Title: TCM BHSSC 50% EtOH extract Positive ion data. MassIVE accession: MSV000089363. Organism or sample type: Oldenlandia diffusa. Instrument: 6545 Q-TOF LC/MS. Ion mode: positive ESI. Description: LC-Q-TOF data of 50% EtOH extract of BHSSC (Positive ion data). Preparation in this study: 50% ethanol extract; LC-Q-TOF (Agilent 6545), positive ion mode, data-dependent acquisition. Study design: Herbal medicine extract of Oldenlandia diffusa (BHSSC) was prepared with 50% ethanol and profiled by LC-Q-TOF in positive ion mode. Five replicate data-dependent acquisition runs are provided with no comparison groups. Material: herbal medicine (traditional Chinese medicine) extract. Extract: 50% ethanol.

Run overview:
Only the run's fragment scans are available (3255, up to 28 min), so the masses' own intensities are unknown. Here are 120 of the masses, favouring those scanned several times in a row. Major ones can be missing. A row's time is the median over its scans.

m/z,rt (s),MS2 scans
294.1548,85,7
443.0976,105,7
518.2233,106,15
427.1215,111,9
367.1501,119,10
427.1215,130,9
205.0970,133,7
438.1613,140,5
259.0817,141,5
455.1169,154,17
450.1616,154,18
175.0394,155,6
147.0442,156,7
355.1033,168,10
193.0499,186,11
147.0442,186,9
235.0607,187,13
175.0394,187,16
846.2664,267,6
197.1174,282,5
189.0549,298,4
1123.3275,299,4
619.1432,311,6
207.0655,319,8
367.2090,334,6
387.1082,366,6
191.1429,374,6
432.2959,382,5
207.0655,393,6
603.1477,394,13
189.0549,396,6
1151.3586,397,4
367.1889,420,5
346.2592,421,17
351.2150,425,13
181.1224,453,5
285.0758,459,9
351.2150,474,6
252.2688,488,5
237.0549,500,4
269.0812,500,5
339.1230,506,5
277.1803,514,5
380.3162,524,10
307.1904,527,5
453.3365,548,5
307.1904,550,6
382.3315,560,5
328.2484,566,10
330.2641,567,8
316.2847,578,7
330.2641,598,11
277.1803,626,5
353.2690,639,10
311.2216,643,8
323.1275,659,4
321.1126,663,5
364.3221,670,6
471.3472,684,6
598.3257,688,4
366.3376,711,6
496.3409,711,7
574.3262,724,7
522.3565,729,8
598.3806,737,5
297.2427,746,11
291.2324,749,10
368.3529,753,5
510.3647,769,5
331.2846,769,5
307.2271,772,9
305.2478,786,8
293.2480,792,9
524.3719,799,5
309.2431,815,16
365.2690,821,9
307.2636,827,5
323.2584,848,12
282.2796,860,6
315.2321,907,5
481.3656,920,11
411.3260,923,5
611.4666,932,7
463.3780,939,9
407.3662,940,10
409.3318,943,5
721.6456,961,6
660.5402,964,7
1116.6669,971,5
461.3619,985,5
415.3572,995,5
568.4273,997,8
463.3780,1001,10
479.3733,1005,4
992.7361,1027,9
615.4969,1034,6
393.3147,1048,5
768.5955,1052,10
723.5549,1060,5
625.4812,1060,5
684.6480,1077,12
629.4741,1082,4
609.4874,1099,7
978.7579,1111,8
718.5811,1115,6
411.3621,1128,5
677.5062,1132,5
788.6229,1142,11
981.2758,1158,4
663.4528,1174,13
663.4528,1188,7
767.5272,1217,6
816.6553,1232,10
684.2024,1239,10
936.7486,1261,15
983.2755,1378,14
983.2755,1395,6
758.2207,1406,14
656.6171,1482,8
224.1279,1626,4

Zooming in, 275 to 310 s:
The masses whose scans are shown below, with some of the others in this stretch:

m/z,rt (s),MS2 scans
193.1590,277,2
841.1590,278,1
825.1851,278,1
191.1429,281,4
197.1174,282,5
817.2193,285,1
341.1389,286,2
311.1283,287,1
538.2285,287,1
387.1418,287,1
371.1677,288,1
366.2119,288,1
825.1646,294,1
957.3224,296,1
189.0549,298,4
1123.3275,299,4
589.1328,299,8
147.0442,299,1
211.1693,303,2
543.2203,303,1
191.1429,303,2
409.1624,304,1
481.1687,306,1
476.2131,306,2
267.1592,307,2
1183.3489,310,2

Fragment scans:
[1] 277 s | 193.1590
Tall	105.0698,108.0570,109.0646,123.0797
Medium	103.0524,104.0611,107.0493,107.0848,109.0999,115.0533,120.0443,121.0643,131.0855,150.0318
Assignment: Likely formula C13H20O ([M+H]+, ion C13H21O+). Confidence 0.93.
Fragment ions:
  m/z 104.0611 C8H8+•
  m/z 105.0698 C8H9+ (C5H12O lost)
  m/z 107.0493 C7H7O+ (C6H14 lost)
  m/z 107.0848 C8H11+ (C5H10O lost)
  m/z 108.0570 C7H8O+•
  m/z 109.0646 C7H9O+ (C6H12 lost)
  m/z 109.0999 C8H13+ (C5H8O lost)
  m/z 121.0643 C8H9O+ (C5H12 lost)
  m/z 123.0797 C8H11O+ (C5H10 lost)
  m/z 131.0855 C10H11+

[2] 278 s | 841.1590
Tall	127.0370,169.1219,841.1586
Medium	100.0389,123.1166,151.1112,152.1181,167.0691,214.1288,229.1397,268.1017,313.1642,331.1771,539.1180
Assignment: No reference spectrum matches. No confident formula. Fragments with one fitting formula: 123.1166 C9H15+, 100.0389 C4H6NO2+.

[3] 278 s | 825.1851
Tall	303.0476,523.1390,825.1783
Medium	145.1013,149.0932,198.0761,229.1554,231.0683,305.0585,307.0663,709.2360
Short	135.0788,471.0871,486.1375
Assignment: Best ion formula, uncertain: C37H38NaO20+. Confidence 0.61. Likely class: Flavonoids.
Fragment ions:
  m/z 145.1013 C11H13+
  m/z 149.0932 C8H14NaO+
  m/z 229.1554 C14H22NaO+
  m/z 307.0663 C11H15O10+
  m/z 471.0871 C21H20NaO11+
  m/z 825.1783 C37H38NaO20+ (precursor)

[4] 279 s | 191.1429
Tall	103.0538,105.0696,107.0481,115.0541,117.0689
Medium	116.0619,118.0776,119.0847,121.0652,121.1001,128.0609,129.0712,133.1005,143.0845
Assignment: Likely formula C13H18O ([M+H]+, ion C13H19O+). Confidence 0.77.
Fragment ions:
  m/z 103.0538 C8H7+ (C5H12O lost)
  m/z 105.0696 C8H9+ (C5H10O lost)
  m/z 107.0481 C7H7O+ (C6H12 lost)
  m/z 116.0619 C9H8+•
  m/z 117.0689 C9H9+ (C4H10O lost)
  m/z 119.0847 C9H11+ (C4H8O lost)
  m/z 121.0652 C8H9O+ (C5H10 lost)
  m/z 143.0845 C11H11+

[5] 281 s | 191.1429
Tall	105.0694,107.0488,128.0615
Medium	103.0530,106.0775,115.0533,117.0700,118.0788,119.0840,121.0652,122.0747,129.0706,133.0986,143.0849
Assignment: Likely formula C13H18O ([M+H]+, ion C13H19O+). Confidence 0.77.
Fragment ions:
  m/z 103.0530 C8H7+ (C5H12O lost)
  m/z 105.0694 C8H9+ (C5H10O lost)
  m/z 107.0488 C7H7O+ (C6H12 lost)
  m/z 117.0700 C9H9+ (C4H10O lost)
  m/z 121.0652 C8H9O+ (C5H10 lost)
  m/z 143.0849 C11H11+

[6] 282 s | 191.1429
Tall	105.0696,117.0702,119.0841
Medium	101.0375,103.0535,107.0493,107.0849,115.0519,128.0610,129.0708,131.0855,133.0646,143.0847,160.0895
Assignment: Likely formula C13H18O ([M+H]+, ion C13H19O+). Confidence 0.76.
Fragment ions:
  m/z 101.0375 C8H5+
  m/z 103.0535 C8H7+ (C5H12O lost)
  m/z 105.0696 C8H9+ (C5H10O lost)
  m/z 107.0493 C7H7O+ (C6H12 lost)
  m/z 107.0849 C8H11+ (C5H8O lost)
  m/z 117.0702 C9H9+ (C4H10O lost)
  m/z 119.0841 C9H11+ (C4H8O lost)
  m/z 131.0855 C10H11+ (C3H8O lost)
  m/z 133.0646 C9H9O+ (C4H10 lost)
  m/z 143.0847 C11H11+

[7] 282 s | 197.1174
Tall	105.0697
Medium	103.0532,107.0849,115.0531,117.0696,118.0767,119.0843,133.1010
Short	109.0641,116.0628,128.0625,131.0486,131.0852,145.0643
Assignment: Likely formula C11H16O3 ([M+H]+, ion C11H17O3+). Confidence 0.96.
Ranked candidates for C11H16O3 [M+H]+:
  Loliolide, CC1(C)CC(O)CC2(C)OC(=O)C=C12: 36%
  not listed: 64%
Fragment ions:
  m/z 103.0532 C8H7+
  m/z 105.0697 C8H9+ (C3H8O3 lost)
  m/z 107.0849 C8H11+ (C3H6O3 lost)
  m/z 115.0531 C9H7+
  m/z 117.0696 C9H9+
  m/z 119.0843 C9H11+ (C2H6O3 lost)
  m/z 131.0852 C10H11+

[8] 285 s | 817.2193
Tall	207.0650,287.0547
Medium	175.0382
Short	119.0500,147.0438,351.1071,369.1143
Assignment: Tentatively COc1cc(C=CC(=O)OCC2OC(Oc3cc(O)c4c(=O)c(OC5OC(CO)C(O)C(O)C5O)c(-c5ccc(O)cc5)oc4c3)C(O)C(O)C2O)cc(OC)c1O or a related isomer (C38H40O20, [M+H]+). Confidence 0.53. Likely class: Flavonoids.
Ranked candidates for C38H40O20 [M+H]+:
  COc1cc(C=CC(=O)OCC2OC(Oc3cc(O)c4c(=O)c(OC5OC(CO)C(O)C(O)C5O)c(-c5ccc(O)cc5)oc4c3)C(O)C(O)C2O)cc(OC)c1O: 24%
  COc1cc(C=CC(=O)OCC2OC(Oc3ccc(-c4oc5cc(O)cc(O)c5c(=O)c4OC4OC(CO)C(O)C(O)C4O)cc3)C(O)C(O)C2O)cc(OC)c1O: 13%
  COc1cc(C=CC(=O)OC2C(COC3OC(CO)C(O)C(O)C3O)OC(Oc3cc4c(O)cc(=O)cc-4oc3-c3ccc(O)c(O)c3)C(O)C2O)cc(OC)c1O: 10%
  COc1cc(C=CC(=O)OCC2OC(Oc3c(-c4ccc(O)cc4)oc4cc(OC5OC(CO)C(O)C(O)C5O)cc(O)c4c3=O)C(O)C(O)C2O)cc(OC)c1O: 9%
  COc1cc(C=CC(=O)OC2C(Oc3c(-c4ccc(OC5OC(CO)C(O)C(O)C5O)cc4)oc4cc(O)cc(O)c4c3=O)OC(CO)C(O)C2O)cc(OC)c1O: 5%
  not listed: 39%
Fragment ions:
  m/z 175.0382 C10H7O3+
  m/z 207.0650 C11H11O4+
  m/z 287.0547 C15H11O6+
  m/z 351.1071 C17H19O8+

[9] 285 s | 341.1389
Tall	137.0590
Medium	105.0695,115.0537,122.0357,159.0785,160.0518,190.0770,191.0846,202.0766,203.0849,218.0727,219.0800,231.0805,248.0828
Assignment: Likely formula C20H20O5 ([M+H]+, ion C20H21O5+). Confidence 0.78.
Fragment ions:
  m/z 105.0695 C8H9+
  m/z 115.0537 C9H7+
  m/z 122.0357 C7H6O2+•
  m/z 137.0590 C8H9O2+
  m/z 190.0770 C15H10+•
  m/z 191.0846 C15H11+
  m/z 202.0766 C16H10+•
  m/z 203.0849 C16H11+
  m/z 219.0800 C16H11O+
  m/z 231.0805 C17H11O+

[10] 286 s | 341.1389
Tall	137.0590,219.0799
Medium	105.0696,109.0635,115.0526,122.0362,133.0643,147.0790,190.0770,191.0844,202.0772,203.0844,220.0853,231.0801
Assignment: The ion is C20H21O5+. Confidence 1.00.
Fragment ions:
  m/z 105.0696 C8H9+
  m/z 109.0635 C7H9O+
  m/z 122.0362 C7H6O2+•
  m/z 133.0643 C9H9O+
  m/z 137.0590 C8H9O2+
  m/z 147.0790 C10H11O+
  m/z 190.0770 C15H10+•
  m/z 191.0844 C15H11+
  m/z 202.0772 C16H10+•
  m/z 203.0844 C16H11+
  m/z 219.0799 C16H11O+
  m/z 231.0801 C17H11O+

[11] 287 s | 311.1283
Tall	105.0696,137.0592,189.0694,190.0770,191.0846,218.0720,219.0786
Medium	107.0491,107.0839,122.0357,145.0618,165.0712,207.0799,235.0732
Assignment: Best ion formula, uncertain: C19H19O4+. Confidence 0.85.
Fragment ions:
  m/z 105.0696 C8H9+
  m/z 107.0491 C7H7O+
  m/z 122.0357 C7H6O2+•
  m/z 137.0592 C8H9O2+
  m/z 189.0694 C15H9+
  m/z 190.0770 C15H10+•
  m/z 191.0846 C15H11+
  m/z 207.0799 C15H11O+
  m/z 218.0720 C16H10O+•
  m/z 219.0786 C16H11O+ (C3H8O3 lost)
  m/z 235.0732 C16H11O2+ (C3H8O2 lost)

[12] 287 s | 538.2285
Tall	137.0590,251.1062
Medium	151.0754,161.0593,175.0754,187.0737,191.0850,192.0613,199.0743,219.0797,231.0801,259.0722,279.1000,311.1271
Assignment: [M+NH4]+ of C26H32O11; probably Dehydrodiconiferyl alcohol 4-O-beta-D-glucopyranoside, COc1cc(C2Oc3c(OC)cc(C=CCO)cc3C2CO)ccc1OC1OC(CO)C(O)C(O)C1O or a near isomer. Confidence 0.75.
Fragment ions:
  m/z 137.0590 C8H9O2+
  m/z 151.0754 C9H11O2+
  m/z 161.0593 C10H9O2+
  m/z 175.0754 C11H11O2+
  m/z 187.0737 C12H11O2+
  m/z 191.0850 C15H11+
  m/z 199.0743 C13H11O2+
  m/z 219.0797 C16H11O+
  m/z 231.0801 C17H11O+
  m/z 251.1062 C17H15O2+
  m/z 279.1000 C18H15O3+
  m/z 311.1271 C19H19O4+

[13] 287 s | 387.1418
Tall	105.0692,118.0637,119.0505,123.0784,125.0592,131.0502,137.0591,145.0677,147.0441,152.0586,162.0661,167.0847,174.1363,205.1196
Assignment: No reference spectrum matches. No confident formula. Fragments with one fitting formula: 105.0692 C8H9+.

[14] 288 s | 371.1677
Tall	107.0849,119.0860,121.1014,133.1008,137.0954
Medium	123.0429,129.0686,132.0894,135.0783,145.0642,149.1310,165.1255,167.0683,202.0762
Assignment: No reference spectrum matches. No confident formula. Fragments with one fitting formula: 149.1310 C11H17+, 129.0686 C10H9+, 119.0860 C9H11+, 107.0849 C8H11+.

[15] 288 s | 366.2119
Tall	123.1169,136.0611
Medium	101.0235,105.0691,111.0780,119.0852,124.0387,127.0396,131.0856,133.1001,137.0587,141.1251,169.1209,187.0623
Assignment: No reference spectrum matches. No confident formula. Fragments with one fitting formula: 131.0856 C10H11+, 123.1169 C9H15+, 119.0852 C9H11+, 105.0691 C8H9+, 101.0235 C4H5O3+.

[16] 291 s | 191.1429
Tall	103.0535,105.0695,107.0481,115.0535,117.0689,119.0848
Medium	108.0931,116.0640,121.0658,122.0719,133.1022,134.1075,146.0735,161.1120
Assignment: Likely formula C13H18O ([M+H]+, ion C13H19O+). Confidence 0.74.
Fragment ions:
  m/z 103.0535 C8H7+ (C5H12O lost)
  m/z 105.0695 C8H9+ (C5H10O lost)
  m/z 107.0481 C7H7O+ (C6H12 lost)
  m/z 117.0689 C9H9+ (C4H10O lost)
  m/z 119.0848 C9H11+ (C4H8O lost)

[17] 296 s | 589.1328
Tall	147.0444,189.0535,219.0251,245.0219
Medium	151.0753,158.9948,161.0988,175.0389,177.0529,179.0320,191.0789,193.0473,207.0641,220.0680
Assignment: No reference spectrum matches. No confident formula.

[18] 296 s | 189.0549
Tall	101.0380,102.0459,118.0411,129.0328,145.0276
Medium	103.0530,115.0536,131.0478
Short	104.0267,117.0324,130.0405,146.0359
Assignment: The ion is C11H9O3+. Confidence 1.00.
Fragment ions:
  m/z 101.0380 C8H5+ (C3H4O3 lost)
  m/z 102.0459 C8H6+•
  m/z 103.0530 C8H7+ (C3H2O3 lost)
  m/z 115.0536 C9H7+ (C2H2O3 lost)
  m/z 118.0411 C8H6O+•
  m/z 129.0328 C9H5O+ (C2H4O2 lost)
  m/z 131.0478 C9H7O+ (C2H2O2 lost)
  m/z 145.0276 C9H5O2+ (C2H4O lost)

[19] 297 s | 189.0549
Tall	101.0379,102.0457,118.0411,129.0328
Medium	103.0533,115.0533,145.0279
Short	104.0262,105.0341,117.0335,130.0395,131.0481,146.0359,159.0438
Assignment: The ion is C11H9O3+. Confidence 1.00.
Fragment ions:
  m/z 101.0379 C8H5+ (C3H4O3 lost)
  m/z 102.0457 C8H6+•
  m/z 103.0533 C8H7+ (C3H2O3 lost)
  m/z 115.0533 C9H7+ (C2H2O3 lost)
  m/z 118.0411 C8H6O+•
  m/z 129.0328 C9H5O+ (C2H4O2 lost)
  m/z 131.0481 C9H7O+ (C2H2O2 lost)
  m/z 145.0279 C9H5O2+ (C2H4O lost)

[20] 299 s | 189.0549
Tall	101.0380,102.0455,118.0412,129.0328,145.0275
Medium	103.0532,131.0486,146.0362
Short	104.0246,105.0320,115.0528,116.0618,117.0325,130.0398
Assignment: The ion is C11H9O3+. Confidence 1.00.
Fragment ions:
  m/z 101.0380 C8H5+ (C3H4O3 lost)
  m/z 102.0455 C8H6+•
  m/z 103.0532 C8H7+ (C3H2O3 lost)
  m/z 118.0412 C8H6O+•
  m/z 129.0328 C9H5O+ (C2H4O2 lost)
  m/z 131.0486 C9H7O+ (C2H2O2 lost)
  m/z 145.0275 C9H5O2+ (C2H4O lost)

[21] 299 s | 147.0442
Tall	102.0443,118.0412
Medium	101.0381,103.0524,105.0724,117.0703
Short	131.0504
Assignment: The ion is C9H7O2+. Possibly formed in the source. Confidence 0.93.
Fragment ions:
  m/z 101.0381 C8H5+ (CH2O2 lost)
  m/z 118.0412 C8H6O+•

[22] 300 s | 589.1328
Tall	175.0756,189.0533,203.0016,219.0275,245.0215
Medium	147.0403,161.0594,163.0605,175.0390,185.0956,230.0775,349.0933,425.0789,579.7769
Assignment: Best ion formula, uncertain: C26H30KO13+. Confidence 0.58.
Fragment ions:
  m/z 161.0594 C10H9O2+
  m/z 163.0605 C6H11O5+
  m/z 175.0390 C10H7O3+
  m/z 175.0756 C11H11O2+
  m/z 185.0956 C13H13O+
  m/z 189.0533 C11H9O3+
  m/z 219.0275 C11H7O5+
  m/z 230.0775 C10H14O6+•
  m/z 425.0789 C24H18KO5+

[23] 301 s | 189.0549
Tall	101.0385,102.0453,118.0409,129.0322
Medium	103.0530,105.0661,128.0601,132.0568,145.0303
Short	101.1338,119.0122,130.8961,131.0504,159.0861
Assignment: The ion is C11H9O3+. Confidence 1.00.
Fragment ions:
  m/z 101.0385 C8H5+ (C3H4O3 lost)
  m/z 102.0453 C8H6+•
  m/z 103.0530 C8H7+ (C3H2O3 lost)
  m/z 118.0409 C8H6O+•
  m/z 129.0322 C9H5O+ (C2H4O2 lost)

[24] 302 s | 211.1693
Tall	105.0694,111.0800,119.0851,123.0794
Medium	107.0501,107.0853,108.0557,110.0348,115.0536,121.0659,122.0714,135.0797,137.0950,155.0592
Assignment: Likely formula C13H22O2 ([M+H]+, ion C13H23O2+). Confidence 0.75.
Ranked candidates for C13H22O2 [M+H]+:
  4-(3-hydroxybutyl)-3,5,5-trimethylcyclohex-2-en-1-one, CC1=CC(=O)CC(C)(C)C1CCC(C)O: 15%
  3-(3-hydroxybutyl)-2,4,4-trimethylcyclohex-2-en-1-one, CC1=C(CCC(C)O)C(C)(C)CCC1=O: 4%
  not listed: 81%
Fragment ions:
  m/z 105.0694 C8H9+
  m/z 107.0853 C8H11+
  m/z 108.0557 C7H8O+•
  m/z 111.0800 C7H11O+
  m/z 122.0714 C8H10O+•
  m/z 123.0794 C8H11O+ (C5H12O lost)
  m/z 137.0950 C9H13O+ (C4H10O lost)

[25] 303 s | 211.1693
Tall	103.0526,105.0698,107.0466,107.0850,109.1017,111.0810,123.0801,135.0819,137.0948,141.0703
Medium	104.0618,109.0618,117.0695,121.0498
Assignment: Likely formula C13H22O2 ([M+H]+, ion C13H23O2+). Confidence 0.90.
Fragment ions:
  m/z 104.0618 C8H8+•
  m/z 105.0698 C8H9+
  m/z 107.0850 C8H11+
  m/z 109.1017 C8H13+
  m/z 111.0810 C7H11O+
  m/z 123.0801 C8H11O+ (C5H12O lost)
  m/z 137.0948 C9H13O+ (C4H10O lost)

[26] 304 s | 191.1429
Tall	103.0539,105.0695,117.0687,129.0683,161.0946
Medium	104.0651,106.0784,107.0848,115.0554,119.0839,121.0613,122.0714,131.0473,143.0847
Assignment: Likely formula C13H18O ([M+H]+, ion C13H19O+). Confidence 0.76.
Fragment ions:
  m/z 103.0539 C8H7+ (C5H12O lost)
  m/z 105.0695 C8H9+ (C5H10O lost)
  m/z 107.0848 C8H11+ (C5H8O lost)
  m/z 117.0687 C9H9+ (C4H10O lost)
  m/z 122.0714 C8H10O+•
  m/z 143.0847 C11H11+
  m/z 161.0946 C11H13O+ (C2H6 lost)

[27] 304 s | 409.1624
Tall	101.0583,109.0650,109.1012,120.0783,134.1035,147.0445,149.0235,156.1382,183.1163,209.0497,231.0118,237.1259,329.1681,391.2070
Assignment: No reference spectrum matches. No confident formula. Fragments with one fitting formula: 156.1382 C9H18NO+, 109.1012 C8H13+, 109.0650 C7H9O+.

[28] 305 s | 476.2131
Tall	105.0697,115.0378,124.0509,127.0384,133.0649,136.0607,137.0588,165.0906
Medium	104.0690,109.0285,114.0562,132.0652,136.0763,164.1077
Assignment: Best ion formula, uncertain: C21H34NO11+. Confidence 0.88.
Fragment ions:
  m/z 105.0697 C8H9+
  m/z 109.0285 C6H5O2+
  m/z 115.0378 C5H7O3+
  m/z 124.0509 C7H8O2+•
  m/z 127.0384 C6H7O3+
  m/z 133.0649 C9H9O+
  m/z 137.0588 C8H9O2+
  m/z 165.0906 C10H13O2+

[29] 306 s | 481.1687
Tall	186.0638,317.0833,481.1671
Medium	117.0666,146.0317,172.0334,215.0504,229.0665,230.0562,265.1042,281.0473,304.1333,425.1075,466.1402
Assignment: Likely formula C21H30O11 ([M+Na]+, ion C21H30NaO11+). Another ion of the same compound would help confirm this. Confidence 0.78.
Fragment ions:
  m/z 186.0638 C10H11NaO2+•
  m/z 229.0665 C8H14NaO6+
  m/z 230.0562 C13H10O4+•
  m/z 265.1042 C12H18NaO5+
  m/z 281.0473 C7H14NaO10+
  m/z 317.0833 C11H18NaO9+
  m/z 466.1402 C20H27NaO11+•
  m/z 481.1671 C21H30NaO11+ (precursor)

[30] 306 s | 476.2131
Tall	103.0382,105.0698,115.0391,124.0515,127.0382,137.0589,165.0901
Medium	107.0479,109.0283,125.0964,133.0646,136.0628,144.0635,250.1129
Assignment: Elutes with scan 29, and together they fit one molecule, C21H30O11, as [M+Na]+ there and [M+NH4]+ here. That would make the ion C21H34NO11+.
Ranked candidates for C21H30O11 [M+NH4]+:
  Gein, C=CCc1ccc(OC2OC(COC3OCC(O)C(O)C3O)C(O)C(O)C2O)c(OC)c1: 29%
  2-Methoxy-4-allylphenyl 6-O-apio-furanosyl-glucopyranoside, C=CCc1ccc(OC2OC(COC3OCC(O)(CO)C3O)C(O)C(O)C2O)c(OC)c1: 7%
  Eugenol O-[a-Arabinofuranosyl-(1->6)-b-glucopyranoside], C=CCc1ccc(OC2OC(COC3OC(CO)C(O)C3O)C(O)C(O)C2O)c(OC)c1: 5%
  not listed: 59%
Fragment ions:
  m/z 103.0382 C4H7O3+
  m/z 105.0698 C8H9+
  m/z 107.0479 C7H7O+
  m/z 109.0283 C6H5O2+
  m/z 115.0391 C5H7O3+
  m/z 124.0515 C7H8O2+•
  m/z 125.0964 C8H13O+
  m/z 127.0382 C6H7O3+
  m/z 133.0646 C9H9O+
  m/z 137.0589 C8H9O2+
  m/z 165.0901 C10H13O2+

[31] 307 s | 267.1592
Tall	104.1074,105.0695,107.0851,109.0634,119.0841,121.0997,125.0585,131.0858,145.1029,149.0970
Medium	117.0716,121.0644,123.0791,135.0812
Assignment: The ion is C15H23O4+. Confidence 1.00.
Fragment ions:
  m/z 105.0695 C8H9+
  m/z 107.0851 C8H11+
  m/z 109.0634 C7H9O+
  m/z 121.0644 C8H9O+
  m/z 123.0791 C8H11O+
  m/z 125.0585 C7H9O2+
  m/z 131.0858 C10H11+

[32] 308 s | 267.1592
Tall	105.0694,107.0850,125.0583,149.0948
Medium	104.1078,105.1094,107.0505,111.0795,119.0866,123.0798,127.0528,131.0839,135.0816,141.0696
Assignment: Likely formula C15H22O4 ([M+H]+, ion C15H23O4+). Confidence 0.82.
Fragment ions:
  m/z 105.0694 C8H9+
  m/z 107.0850 C8H11+
  m/z 111.0795 C7H11O+
  m/z 123.0798 C8H11O+
  m/z 125.0583 C7H9O2+
  m/z 127.0528 C10H7+
  m/z 141.0696 C11H9+
  m/z 149.0948 C10H13O+

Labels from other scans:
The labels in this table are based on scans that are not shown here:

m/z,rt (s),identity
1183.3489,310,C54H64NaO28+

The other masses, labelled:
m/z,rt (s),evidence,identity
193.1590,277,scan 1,probably C13H20O [M+H]+
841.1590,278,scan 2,unknown
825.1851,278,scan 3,tentatively C37H38NaO20+
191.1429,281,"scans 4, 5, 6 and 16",probably C13H18O [M+H]+
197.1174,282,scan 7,probably C11H16O3 [M+H]+
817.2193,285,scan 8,"tentatively COc1cc(C=CC(=O)OCC2OC(Oc3cc(O)c4c(=O)c(OC5OC(CO)C(O)C(O)C5O)c(-c5ccc(O)cc5)oc4c3)C(O)C(O)C2O)cc(OC)c1O or an isomer, C38H40O20 [M+H]+"
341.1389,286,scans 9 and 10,probably C20H20O5 [M+H]+
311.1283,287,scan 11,tentatively C19H19O4+
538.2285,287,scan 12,"likely Dehydrodiconiferyl alcohol 4-O-beta-D-glucopyranoside or an isomer, C26H32O11 [M+NH4]+"
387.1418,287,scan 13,unknown
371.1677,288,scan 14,unknown
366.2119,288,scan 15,unknown
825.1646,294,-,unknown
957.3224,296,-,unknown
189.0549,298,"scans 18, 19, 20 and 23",C11H9O3+
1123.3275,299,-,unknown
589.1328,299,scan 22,tentatively C26H30KO13+
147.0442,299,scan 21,probably C9H7O2+
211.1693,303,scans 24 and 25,probably C13H22O2 [M+H]+
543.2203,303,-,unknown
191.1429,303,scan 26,probably C13H18O [M+H]+
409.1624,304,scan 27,unknown
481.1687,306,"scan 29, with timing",probably [M+Na]+ of the molecule that gives 476.2131 (C21H30O11)
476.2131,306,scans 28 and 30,probably C21H30O11 [M+NH4]+
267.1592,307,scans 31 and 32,probably C15H22O4 [M+H]+

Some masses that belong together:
- At 306 s, 2 masses probably come from one molecule, C21H30O11: 476.2131 [M+NH4]+ and 481.1687 [M+Na]+.